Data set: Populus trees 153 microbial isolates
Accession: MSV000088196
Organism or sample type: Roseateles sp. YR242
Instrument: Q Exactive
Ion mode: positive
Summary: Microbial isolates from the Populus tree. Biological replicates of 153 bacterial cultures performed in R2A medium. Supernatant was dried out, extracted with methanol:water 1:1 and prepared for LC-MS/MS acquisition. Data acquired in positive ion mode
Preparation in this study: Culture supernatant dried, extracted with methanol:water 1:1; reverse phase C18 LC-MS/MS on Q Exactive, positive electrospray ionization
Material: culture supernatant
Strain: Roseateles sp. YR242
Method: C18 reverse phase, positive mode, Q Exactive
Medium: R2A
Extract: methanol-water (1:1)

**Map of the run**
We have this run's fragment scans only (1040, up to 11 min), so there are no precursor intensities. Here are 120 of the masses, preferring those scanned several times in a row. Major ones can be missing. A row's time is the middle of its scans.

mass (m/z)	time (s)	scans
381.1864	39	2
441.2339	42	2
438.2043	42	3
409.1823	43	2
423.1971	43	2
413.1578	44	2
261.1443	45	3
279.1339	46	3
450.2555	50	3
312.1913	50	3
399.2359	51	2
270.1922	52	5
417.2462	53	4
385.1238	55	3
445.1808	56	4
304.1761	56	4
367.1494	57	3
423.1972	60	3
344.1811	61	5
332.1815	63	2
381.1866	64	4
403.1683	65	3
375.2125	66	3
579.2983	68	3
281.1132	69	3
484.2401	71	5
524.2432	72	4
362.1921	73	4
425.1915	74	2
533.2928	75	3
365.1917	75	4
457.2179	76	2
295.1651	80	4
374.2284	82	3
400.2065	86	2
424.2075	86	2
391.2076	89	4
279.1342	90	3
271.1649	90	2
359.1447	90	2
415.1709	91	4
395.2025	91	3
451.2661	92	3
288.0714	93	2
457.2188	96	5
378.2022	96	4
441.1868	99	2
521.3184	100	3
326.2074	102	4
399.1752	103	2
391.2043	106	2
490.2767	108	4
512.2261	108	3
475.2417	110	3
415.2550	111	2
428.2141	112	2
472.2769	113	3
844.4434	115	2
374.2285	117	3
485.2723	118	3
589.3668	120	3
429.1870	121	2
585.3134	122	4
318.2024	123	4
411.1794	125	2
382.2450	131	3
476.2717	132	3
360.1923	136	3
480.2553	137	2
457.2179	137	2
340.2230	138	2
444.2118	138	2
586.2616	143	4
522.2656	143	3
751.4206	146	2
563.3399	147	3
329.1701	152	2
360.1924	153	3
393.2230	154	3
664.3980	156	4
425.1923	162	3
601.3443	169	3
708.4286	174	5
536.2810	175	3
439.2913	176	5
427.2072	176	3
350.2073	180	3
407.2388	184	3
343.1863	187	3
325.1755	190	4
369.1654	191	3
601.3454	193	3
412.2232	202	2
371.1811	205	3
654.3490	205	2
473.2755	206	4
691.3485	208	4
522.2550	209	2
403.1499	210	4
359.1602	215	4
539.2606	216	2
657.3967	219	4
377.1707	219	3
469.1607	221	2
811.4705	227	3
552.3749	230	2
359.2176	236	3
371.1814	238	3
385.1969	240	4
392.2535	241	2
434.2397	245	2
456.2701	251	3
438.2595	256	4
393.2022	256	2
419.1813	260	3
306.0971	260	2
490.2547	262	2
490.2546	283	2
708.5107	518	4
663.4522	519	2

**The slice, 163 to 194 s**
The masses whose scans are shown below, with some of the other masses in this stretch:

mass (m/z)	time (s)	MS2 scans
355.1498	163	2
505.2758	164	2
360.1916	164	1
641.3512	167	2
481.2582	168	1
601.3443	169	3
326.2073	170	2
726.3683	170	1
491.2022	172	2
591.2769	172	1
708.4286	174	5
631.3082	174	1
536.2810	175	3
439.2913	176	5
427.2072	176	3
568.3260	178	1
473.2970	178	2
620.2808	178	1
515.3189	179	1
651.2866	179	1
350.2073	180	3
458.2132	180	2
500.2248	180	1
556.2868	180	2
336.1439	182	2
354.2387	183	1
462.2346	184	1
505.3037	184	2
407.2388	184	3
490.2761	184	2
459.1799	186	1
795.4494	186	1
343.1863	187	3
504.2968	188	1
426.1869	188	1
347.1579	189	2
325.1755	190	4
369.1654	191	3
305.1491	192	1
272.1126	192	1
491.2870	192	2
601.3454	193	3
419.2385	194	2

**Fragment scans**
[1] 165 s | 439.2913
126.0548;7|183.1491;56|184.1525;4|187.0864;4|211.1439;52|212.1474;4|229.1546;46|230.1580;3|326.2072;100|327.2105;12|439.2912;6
C22H39N4O5+; most likely C22H38N4O5 as [M+H]+. No structure assigned. Class: Polypeptides.
Structure candidates for C22H38N4O5 [M+H]+, most likely first:
- 9% CC(C)CC(N)C(=O)N1CCCC1C(=O)N1CCCC1C(=O)NC(CC(C)C)C(=O)O
- 7% CCC(C)C(N)C(=O)N1CCCC1C(=O)N1CCCC1C(=O)NC(CC(C)C)C(=O)O (in silico)
- 4% CCC(C)C(NC(=O)C1CCCN1C(=O)C1CCCN1C(=O)C(N)CC(C)C)C(=O)O (in silico)
- 4% CCC(C)C(N)C(=O)N1CCCC1C(=O)N1CCCC1C(=O)NC(C(=O)O)C(C)CC (in silico)
- 76% other
Fragment ions:
- 126.0548 C6H8NO2+
- 183.1491 C10H19N2O+
- 187.0864 C11H11N2O+
- 211.1439 C11H19N2O2+
- 229.1546 C11H21N2O3+
- 326.2072 C16H28N3O4+
- 439.2912 C22H39N4O5+ (precursor)

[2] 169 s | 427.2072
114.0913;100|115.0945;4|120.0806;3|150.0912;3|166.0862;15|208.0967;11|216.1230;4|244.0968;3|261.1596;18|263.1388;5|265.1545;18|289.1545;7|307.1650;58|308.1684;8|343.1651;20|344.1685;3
C20H31N2O8+; most likely C20H30N2O8 as [M+H]+. No structure assigned.
Fragment ions:
- 114.0913 C6H12NO+
- 166.0862 C9H12NO2+
- 208.0967 C11H14NO3+
- 261.1596 C15H21N2O2+
- 263.1388 C14H19N2O3+
- 265.1545 C14H21N2O3+
- 289.1545 C16H21N2O3+
- 307.1650 C16H23N2O4+
- 343.1651 C19H23N2O4+

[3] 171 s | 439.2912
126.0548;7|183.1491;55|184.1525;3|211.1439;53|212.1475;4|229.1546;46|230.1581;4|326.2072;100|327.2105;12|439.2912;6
C22H39N4O5+; most likely C22H38N4O5 as [M+H]+. No structure assigned. Class: Polypeptides.
Structure candidates for C22H38N4O5 [M+H]+, most likely first:
- 9% CC(C)CC(N)C(=O)N1CCCC1C(=O)N1CCCC1C(=O)NC(CC(C)C)C(=O)O
- 7% CCC(C)C(N)C(=O)N1CCCC1C(=O)N1CCCC1C(=O)NC(CC(C)C)C(=O)O (in silico)
- 4% CCC(C)C(NC(=O)C1CCCN1C(=O)C1CCCN1C(=O)C(N)CC(C)C)C(=O)O (in silico)
- 4% CCC(C)C(N)C(=O)N1CCCC1C(=O)N1CCCC1C(=O)NC(C(=O)O)C(C)CC (in silico)
- 76% other
Fragment ions:
- 126.0548 C6H8NO2+
- 183.1491 C10H19N2O+
- 211.1439 C11H19N2O2+
- 229.1546 C11H21N2O3+
- 326.2072 C16H28N3O4+
- 439.2912 C22H39N4O5+ (precursor)

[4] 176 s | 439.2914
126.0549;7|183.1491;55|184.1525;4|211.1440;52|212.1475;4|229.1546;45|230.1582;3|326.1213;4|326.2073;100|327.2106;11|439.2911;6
C22H39N4O5+; most likely C22H38N4O5 as [M+H]+. No structure assigned. Class: Polypeptides.
Structure candidates for C22H38N4O5 [M+H]+, most likely first:
- 9% CC(C)CC(N)C(=O)N1CCCC1C(=O)N1CCCC1C(=O)NC(CC(C)C)C(=O)O
- 7% CCC(C)C(N)C(=O)N1CCCC1C(=O)N1CCCC1C(=O)NC(CC(C)C)C(=O)O (in silico)
- 4% CCC(C)C(NC(=O)C1CCCN1C(=O)C1CCCN1C(=O)C(N)CC(C)C)C(=O)O (in silico)
- 4% CCC(C)C(N)C(=O)N1CCCC1C(=O)N1CCCC1C(=O)NC(C(=O)O)C(C)CC (in silico)
- 76% other
Fragment ions:
- 126.0549 C6H8NO2+
- 183.1491 C10H19N2O+
- 211.1440 C11H19N2O2+
- 229.1546 C11H21N2O3+
- 326.2073 C16H28N3O4+
- 439.2911 C22H39N4O5+ (precursor)

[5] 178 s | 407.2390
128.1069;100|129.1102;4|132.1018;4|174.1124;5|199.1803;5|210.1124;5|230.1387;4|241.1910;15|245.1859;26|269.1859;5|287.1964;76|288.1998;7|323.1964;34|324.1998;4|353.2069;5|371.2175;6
Composition C18H35N2O8+; not identified further.
Fragment ions:
- 128.1069 C7H14NO+
- 132.1018 C6H14NO2+
- 174.1124 C8H16NO3+
- 199.1803 C11H23N2O+
- 210.1124 C11H16NO3+
- 241.1910 C13H25N2O2+
- 245.1859 C12H25N2O3+
- 269.1859 C14H25N2O3+
- 287.1964 C14H27N2O4+
- 323.1964 C17H27N2O4+
- 353.2069 C18H29N2O5+ (loss of 3 H2O)
- 371.2175 C18H31N2O6+ (loss of 2 H2O)

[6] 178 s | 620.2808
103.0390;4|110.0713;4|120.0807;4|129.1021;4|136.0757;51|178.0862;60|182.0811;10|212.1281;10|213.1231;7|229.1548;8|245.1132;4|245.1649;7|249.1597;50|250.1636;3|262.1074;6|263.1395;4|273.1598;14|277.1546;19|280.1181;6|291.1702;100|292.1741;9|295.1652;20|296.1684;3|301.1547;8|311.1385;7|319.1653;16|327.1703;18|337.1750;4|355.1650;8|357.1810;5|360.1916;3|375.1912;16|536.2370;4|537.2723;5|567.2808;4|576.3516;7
Tentative formulas, best first: C30H42N3O11+ 0.10. Low-mass fragments fit 136.0757 C8H10NO+. Possible markers: 136.0757 (tyrosine immonium).

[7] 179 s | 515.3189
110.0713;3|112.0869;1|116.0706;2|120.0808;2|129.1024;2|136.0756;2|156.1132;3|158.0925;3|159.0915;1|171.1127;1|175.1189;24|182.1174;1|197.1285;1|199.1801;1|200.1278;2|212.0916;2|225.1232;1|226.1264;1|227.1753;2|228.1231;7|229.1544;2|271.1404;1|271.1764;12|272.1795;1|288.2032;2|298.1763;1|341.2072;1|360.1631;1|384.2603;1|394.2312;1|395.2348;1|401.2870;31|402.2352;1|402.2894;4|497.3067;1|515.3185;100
C23H43N6O7+; most likely C23H42N6O7 as [M+H]+. No structure assigned.
Fragment ions:
- 110.0713 C5H8N3+
- 112.0869 C5H10N3+
- 116.0706 C5H10NO2+
- 136.0756 C8H10NO+
- 156.1132 C7H14N3O+
- 158.0925 C6H12N3O2+
- 171.1127 C8H15N2O2+
- 175.1189 C6H15N4O2+
- 200.1278 C10H18NO3+
- 212.0916 C10H14NO4+
- 225.1232 C11H17N2O3+
- 227.1753 C12H23N2O2+
- 228.1231 C11H18NO4+
- 229.1544 C11H21N2O3+
- 271.1764 C12H23N4O3+
- 288.2032 C12H26N5O3+
- 298.1763 C14H24N3O4+
- 341.2072 C17H29N2O5+
- 394.2312 C15H32N5O7+
- 401.2870 C18H37N6O4+
- 515.3185 C23H43N6O7+ (precursor)

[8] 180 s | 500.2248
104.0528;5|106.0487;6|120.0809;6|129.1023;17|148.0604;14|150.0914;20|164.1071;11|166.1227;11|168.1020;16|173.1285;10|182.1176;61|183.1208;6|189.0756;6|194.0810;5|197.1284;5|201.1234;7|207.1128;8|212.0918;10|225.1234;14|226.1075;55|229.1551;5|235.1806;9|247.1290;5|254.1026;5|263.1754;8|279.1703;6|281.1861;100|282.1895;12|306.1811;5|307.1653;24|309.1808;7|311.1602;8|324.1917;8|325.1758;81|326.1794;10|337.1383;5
Tentative formulas, best first: C22H34N3O10+ 0.10. Low-mass fragments fit 173.1285 C8H17N2O2+, 166.1227 C10H16NO+, 164.1071 C10H14NO+, 150.0914 C9H12NO+.

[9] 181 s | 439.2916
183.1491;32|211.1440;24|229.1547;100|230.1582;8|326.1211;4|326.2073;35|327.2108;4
C22H39N4O5+; most likely C22H38N4O5 as [M+H]+. No structure assigned. Class: Polypeptides.
Structure candidates for C22H38N4O5 [M+H]+, most likely first:
- 9% CC(C)CC(N)C(=O)N1CCCC1C(=O)N1CCCC1C(=O)NC(CC(C)C)C(=O)O
- 7% CCC(C)C(N)C(=O)N1CCCC1C(=O)N1CCCC1C(=O)NC(CC(C)C)C(=O)O (in silico)
- 4% CCC(C)C(NC(=O)C1CCCN1C(=O)C1CCCN1C(=O)C(N)CC(C)C)C(=O)O (in silico)
- 4% CCC(C)C(N)C(=O)N1CCCC1C(=O)N1CCCC1C(=O)NC(C(=O)O)C(C)CC (in silico)
- 76% other
Fragment ions:
- 183.1491 C10H19N2O+
- 211.1440 C11H19N2O2+
- 229.1547 C11H21N2O3+
- 326.2073 C16H28N3O4+

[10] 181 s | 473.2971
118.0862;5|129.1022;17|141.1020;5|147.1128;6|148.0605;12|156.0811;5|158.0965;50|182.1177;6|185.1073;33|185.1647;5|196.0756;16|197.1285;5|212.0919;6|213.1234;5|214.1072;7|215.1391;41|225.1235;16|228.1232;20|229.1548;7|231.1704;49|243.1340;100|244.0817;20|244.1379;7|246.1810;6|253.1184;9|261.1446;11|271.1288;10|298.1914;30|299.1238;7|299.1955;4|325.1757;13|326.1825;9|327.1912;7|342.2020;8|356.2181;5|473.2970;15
C22H41N4O7+; most likely C22H40N4O7 as [M+H]+. No structure assigned.
Fragment ions:
- 118.0862 C5H12NO2+
- 141.1020 C7H13N2O+
- 147.1128 C6H15N2O2+
- 148.0605 C5H10NO4+
- 156.0811 C11H10N+
- 158.0965 C11H12N+
- 182.1177 C10H16NO2+
- 185.1073 C12H13N2+
- 185.1647 C10H21N2O+
- 196.0756 C13H10NO+
- 197.1285 C10H17N2O2+
- 212.0919 C10H14NO4+
- 213.1234 C10H17N2O3+
- 214.1072 C10H16NO4+
- 215.1391 C10H19N2O3+
- 225.1235 C11H17N2O3+
- 228.1232 C11H18NO4+
- 229.1548 C11H21N2O3+
- 231.1704 C11H23N2O3+
- 243.1340 C11H19N2O4+
- 244.0817 C10H14NO6+
- 246.1810 C11H24N3O3+
- 253.1184 C12H17N2O4+
- 261.1446 C11H21N2O5+
- 271.1288 C12H19N2O5+
- 299.1238 C13H19N2O6+
- 325.1757 C16H25N2O5+
- 327.1912 C16H27N2O5+
- 342.2020 C16H28N3O5+
- 356.2181 C17H30N3O5+
- 473.2970 C22H41N4O7+ (precursor)

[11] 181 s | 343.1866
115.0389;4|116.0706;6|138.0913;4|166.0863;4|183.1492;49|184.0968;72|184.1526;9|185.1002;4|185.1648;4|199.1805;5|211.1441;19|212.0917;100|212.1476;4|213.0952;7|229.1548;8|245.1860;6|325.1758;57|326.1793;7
C16H27N2O6+; most likely C16H26N2O6 as [M+H]+. No structure assigned.
Structure candidates for C16H26N2O6 [M+H]+, most likely first:
- 7% CCC(C)C(NC(=O)C1CCCN1C(=O)CCCC(=O)O)C(=O)O (in silico)
- 5% CC(C)CC(NC(=O)C1CCCN1C(=O)CCCC(=O)O)C(=O)O (in silico)
- 88% other
Fragment ions:
- 116.0706 C5H10NO2+
- 183.1492 C10H19N2O+
- 184.0968 C9H14NO3+
- 185.1648 C10H21N2O+
- 199.1805 C11H23N2O+
- 211.1441 C11H19N2O2+
- 212.0917 C10H14NO4+
- 229.1548 C11H21N2O3+
- 245.1860 C12H25N2O3+ (loss of C4H2O3)
- 325.1758 C16H25N2O5+ (loss of H2O)

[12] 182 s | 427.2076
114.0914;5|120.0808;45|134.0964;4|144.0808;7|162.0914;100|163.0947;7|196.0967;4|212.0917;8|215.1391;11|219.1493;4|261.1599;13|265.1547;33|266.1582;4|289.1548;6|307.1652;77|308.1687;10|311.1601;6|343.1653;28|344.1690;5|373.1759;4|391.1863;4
C20H31N2O8+; most likely C20H30N2O8 as [M+H]+. No structure assigned. Class: Carboxylic acids and derivatives.
Fragment ions:
- 114.0914 C6H12NO+
- 144.0808 C10H10N+
- 162.0914 C10H12NO+
- 212.0917 C10H14NO4+
- 215.1391 C10H19N2O3+
- 219.1493 C13H19N2O+
- 261.1599 C15H21N2O2+
- 265.1547 C14H21N2O3+
- 289.1548 C16H21N2O3+
- 307.1652 C16H23N2O4+
- 311.1601 C15H23N2O5+
- 343.1653 C19H23N2O4+

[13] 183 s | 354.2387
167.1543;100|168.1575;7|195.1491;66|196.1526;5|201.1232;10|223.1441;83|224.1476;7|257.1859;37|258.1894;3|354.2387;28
C18H32N3O4+; most likely C18H31N3O4 as [M+H]+. No structure assigned.
Fragment ions:
- 167.1543 C10H19N2+
- 195.1491 C11H19N2O+
- 201.1232 C9H17N2O3+
- 223.1441 C12H19N2O2+
- 257.1859 C13H25N2O3+ (loss of C5H7NO)
- 354.2387 C18H32N3O4+ (precursor)

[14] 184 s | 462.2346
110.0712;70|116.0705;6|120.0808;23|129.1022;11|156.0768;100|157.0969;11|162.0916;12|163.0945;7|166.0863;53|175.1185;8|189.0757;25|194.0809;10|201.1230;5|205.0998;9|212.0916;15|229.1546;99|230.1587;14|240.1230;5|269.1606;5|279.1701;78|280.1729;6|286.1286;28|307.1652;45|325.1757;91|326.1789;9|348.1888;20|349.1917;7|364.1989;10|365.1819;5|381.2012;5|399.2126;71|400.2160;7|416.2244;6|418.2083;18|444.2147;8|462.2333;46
Tentative formulas, best first: C22H32N5O6+ 0.29. Low-mass fragments fit 156.0768 C6H10N3O2+, 116.0705 C5H10NO2+, 110.0712 C5H8N3+. Possible markers: 110.0712 (histidine immonium).

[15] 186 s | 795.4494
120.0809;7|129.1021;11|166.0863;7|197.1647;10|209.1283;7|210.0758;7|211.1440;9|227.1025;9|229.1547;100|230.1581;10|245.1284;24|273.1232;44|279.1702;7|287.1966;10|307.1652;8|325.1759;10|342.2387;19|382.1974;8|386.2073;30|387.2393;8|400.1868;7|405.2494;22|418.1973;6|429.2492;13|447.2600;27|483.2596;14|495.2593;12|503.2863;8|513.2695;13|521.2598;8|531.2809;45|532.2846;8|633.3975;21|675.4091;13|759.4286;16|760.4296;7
Losses from the precursor: 2 H2O to 759.4286, C6H10O5 to 633.3975.

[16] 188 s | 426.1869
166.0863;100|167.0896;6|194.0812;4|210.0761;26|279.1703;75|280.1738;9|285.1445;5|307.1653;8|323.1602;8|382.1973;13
Ion formula probably C19H28N3O8+.
Fragment ions:
- 166.0863 C9H12NO2+
- 194.0812 C10H12NO3+
- 210.0761 C10H12NO4+
- 279.1703 C15H23N2O3+
- 285.1445 C13H21N2O5+
- 307.1653 C16H23N2O4+
- 323.1602 C16H23N2O5+
- 382.1973 C18H28N3O6+ (loss of CO2)

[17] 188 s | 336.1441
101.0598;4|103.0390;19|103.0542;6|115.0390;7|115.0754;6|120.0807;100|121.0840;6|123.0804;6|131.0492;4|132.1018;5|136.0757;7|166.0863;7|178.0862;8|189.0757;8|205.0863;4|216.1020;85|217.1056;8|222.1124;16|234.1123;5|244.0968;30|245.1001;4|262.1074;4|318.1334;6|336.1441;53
Composition C17H22NO6+; not identified further.
Fragment ions:
- 103.0390 C4H7O3+
- 103.0542 C8H7+
- 115.0390 C5H7O3+
- 115.0754 C6H11O2+
- 123.0804 C8H11O+
- 131.0492 C9H7O+
- 132.1018 C6H14NO2+
- 136.0757 C8H10NO+
- 166.0863 C9H12NO2+
- 178.0862 C10H12NO2+
- 189.0757 C8H13O5+
- 216.1020 C13H14NO2+
- 222.1124 C12H16NO3+
- 234.1123 C13H16NO3+
- 244.0968 C14H14NO3+ (loss of C3H8O3)
- 262.1074 C14H16NO4+ (loss of C3H6O2)
- 318.1334 C17H20NO5+ (loss of H2O)
- 336.1441 C17H22NO6+ (precursor)

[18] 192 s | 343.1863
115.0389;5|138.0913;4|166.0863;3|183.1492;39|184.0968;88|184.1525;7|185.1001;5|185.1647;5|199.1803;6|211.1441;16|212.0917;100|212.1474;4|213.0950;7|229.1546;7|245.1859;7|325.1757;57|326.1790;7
C16H27N2O6+; most likely C16H26N2O6 as [M+H]+. No structure assigned.
Structure candidates for C16H26N2O6 [M+H]+, most likely first:
- 7% CCC(C)C(NC(=O)C1CCCN1C(=O)CCCC(=O)O)C(=O)O (in silico)
- 5% CC(C)CC(NC(=O)C1CCCN1C(=O)CCCC(=O)O)C(=O)O (in silico)
- 88% other
Fragment ions:
- 115.0389 C5H7O3+
- 183.1492 C10H19N2O+
- 184.0968 C9H14NO3+
- 185.1647 C10H21N2O+
- 199.1803 C11H23N2O+
- 211.1441 C11H19N2O2+
- 212.0917 C10H14NO4+
- 229.1546 C11H21N2O3+
- 245.1859 C12H25N2O3+ (loss of C4H2O3)
- 325.1757 C16H25N2O5+ (loss of H2O)

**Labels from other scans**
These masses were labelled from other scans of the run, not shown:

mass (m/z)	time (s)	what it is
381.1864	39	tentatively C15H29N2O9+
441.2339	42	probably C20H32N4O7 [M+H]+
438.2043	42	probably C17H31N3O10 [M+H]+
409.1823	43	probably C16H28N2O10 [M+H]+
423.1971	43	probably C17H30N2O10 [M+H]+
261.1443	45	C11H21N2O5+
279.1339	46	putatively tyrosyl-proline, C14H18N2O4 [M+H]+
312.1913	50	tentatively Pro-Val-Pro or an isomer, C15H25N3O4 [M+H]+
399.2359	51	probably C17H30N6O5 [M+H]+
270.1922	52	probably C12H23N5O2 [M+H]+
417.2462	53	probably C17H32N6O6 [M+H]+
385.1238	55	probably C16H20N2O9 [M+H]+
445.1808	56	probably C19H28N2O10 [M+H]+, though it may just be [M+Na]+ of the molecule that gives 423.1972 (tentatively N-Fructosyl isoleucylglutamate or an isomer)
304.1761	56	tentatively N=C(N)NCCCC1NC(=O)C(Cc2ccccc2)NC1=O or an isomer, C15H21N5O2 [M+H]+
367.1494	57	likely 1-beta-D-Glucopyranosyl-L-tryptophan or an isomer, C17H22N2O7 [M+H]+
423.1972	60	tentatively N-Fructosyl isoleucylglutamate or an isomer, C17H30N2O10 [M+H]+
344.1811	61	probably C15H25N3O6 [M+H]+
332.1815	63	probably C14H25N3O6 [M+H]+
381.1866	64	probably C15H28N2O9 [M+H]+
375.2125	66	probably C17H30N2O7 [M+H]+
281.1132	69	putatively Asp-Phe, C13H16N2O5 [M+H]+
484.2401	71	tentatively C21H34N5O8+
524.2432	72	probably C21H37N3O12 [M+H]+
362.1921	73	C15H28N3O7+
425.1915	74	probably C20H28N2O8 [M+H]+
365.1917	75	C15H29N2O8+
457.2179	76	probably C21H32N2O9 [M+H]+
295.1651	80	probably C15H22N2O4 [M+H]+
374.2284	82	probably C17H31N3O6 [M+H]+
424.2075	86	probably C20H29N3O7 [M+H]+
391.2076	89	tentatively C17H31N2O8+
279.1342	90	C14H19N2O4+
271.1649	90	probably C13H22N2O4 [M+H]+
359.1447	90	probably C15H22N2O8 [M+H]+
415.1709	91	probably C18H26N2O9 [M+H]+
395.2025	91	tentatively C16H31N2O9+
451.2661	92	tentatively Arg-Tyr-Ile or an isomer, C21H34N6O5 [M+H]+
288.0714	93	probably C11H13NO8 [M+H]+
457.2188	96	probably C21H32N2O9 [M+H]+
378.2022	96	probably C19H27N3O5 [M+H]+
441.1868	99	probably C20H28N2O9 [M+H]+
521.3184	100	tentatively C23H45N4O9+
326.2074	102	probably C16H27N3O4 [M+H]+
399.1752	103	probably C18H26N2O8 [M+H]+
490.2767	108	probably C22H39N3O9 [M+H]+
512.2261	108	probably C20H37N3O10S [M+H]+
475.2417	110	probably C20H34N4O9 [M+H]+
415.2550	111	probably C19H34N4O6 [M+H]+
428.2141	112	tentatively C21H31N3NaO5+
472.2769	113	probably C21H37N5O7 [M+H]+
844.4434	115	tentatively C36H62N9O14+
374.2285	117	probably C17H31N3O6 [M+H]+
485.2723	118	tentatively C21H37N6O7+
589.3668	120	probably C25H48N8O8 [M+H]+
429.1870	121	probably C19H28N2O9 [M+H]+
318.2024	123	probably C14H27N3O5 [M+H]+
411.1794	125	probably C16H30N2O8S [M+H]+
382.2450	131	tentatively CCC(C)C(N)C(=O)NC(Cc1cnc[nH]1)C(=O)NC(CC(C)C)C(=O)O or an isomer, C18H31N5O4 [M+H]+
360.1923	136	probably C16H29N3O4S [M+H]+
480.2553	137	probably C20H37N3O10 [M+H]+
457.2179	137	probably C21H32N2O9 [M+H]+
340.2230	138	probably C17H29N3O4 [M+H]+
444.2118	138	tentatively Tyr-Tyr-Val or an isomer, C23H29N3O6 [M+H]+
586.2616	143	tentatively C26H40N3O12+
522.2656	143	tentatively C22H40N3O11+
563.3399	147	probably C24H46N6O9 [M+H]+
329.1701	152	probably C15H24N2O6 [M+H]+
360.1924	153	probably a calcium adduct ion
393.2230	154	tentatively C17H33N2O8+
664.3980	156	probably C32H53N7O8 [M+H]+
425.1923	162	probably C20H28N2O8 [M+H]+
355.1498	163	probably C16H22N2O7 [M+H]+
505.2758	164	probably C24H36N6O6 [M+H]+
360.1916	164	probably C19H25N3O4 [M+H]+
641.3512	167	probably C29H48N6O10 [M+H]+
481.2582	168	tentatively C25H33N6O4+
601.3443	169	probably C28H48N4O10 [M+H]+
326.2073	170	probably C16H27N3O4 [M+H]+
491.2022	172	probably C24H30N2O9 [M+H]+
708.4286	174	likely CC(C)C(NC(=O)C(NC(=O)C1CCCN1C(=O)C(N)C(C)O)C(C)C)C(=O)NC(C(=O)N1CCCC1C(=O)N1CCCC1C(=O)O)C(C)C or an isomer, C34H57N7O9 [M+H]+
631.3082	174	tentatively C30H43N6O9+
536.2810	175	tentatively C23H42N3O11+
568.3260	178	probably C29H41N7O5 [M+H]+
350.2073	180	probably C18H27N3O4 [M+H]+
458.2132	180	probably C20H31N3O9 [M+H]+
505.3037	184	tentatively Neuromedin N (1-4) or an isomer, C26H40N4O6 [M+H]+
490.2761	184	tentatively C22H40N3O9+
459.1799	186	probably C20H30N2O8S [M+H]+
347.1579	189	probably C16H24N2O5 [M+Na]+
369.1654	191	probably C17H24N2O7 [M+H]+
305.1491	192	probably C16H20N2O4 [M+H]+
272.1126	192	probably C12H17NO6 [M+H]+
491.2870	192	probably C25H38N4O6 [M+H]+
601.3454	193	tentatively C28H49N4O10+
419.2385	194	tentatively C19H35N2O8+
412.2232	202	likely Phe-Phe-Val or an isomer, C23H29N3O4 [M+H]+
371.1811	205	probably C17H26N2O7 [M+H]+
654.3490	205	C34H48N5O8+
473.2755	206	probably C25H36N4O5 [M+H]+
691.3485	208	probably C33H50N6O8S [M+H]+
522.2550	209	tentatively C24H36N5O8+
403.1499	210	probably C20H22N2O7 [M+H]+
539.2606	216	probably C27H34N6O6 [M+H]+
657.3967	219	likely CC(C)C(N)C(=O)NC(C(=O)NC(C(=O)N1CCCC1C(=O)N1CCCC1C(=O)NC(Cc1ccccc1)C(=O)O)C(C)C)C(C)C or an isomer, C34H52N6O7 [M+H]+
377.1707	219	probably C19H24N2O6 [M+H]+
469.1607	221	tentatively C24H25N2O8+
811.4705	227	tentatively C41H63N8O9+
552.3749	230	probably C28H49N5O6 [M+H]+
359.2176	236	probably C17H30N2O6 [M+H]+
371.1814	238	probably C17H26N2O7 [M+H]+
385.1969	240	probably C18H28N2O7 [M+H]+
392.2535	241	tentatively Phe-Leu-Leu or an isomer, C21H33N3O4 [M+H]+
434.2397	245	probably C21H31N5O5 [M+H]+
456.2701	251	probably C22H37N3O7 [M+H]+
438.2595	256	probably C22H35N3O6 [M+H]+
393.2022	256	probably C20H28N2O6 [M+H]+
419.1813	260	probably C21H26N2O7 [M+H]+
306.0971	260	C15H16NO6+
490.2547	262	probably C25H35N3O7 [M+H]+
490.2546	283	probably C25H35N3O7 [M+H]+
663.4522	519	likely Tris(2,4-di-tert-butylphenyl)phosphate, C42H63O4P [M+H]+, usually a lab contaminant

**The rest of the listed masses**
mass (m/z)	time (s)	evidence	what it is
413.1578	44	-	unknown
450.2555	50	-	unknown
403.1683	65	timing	probably [M+Na]+ of the molecule that gives 381.1866 (C15H28N2O9)
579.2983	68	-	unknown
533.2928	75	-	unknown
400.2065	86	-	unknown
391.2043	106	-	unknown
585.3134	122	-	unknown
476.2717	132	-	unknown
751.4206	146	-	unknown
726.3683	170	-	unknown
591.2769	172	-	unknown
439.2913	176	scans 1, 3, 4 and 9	probably C22H38N4O5 [M+H]+
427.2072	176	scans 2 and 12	probably C20H30N2O8 [M+H]+
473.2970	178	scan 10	probably C22H40N4O7 [M+H]+
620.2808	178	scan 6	unknown
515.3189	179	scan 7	probably C23H42N6O7 [M+H]+
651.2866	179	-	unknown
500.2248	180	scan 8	unknown
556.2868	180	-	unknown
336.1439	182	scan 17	C17H22NO6+
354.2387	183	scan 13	probably C18H31N3O4 [M+H]+
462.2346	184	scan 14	unknown
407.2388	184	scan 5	C18H35N2O8+
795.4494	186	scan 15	unknown
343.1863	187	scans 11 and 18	probably C16H26N2O6 [M+H]+
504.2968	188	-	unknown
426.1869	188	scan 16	tentatively C19H28N3O8+
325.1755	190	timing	probably [M+H-H2O]+ of the molecule that gives 343.1863 (C16H26N2O6)
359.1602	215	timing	probably [M+H-H2O]+ of the molecule that gives 377.1707 (C19H24N2O6)
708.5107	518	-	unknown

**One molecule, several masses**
- At 64 s, 2 masses probably come from one molecule, C15H28N2O9: 381.1866 [M+H]+ and 403.1683 [M+Na]+.
- At 187 s, 2 masses probably come from one molecule, C16H26N2O6: 343.1863 [M+H]+ and 325.1755 [M+H-H2O]+.
- At 219 s, 2 masses probably come from one molecule, C19H24N2O6: 377.1707 [M+H]+ and 359.1602 [M+H-H2O]+.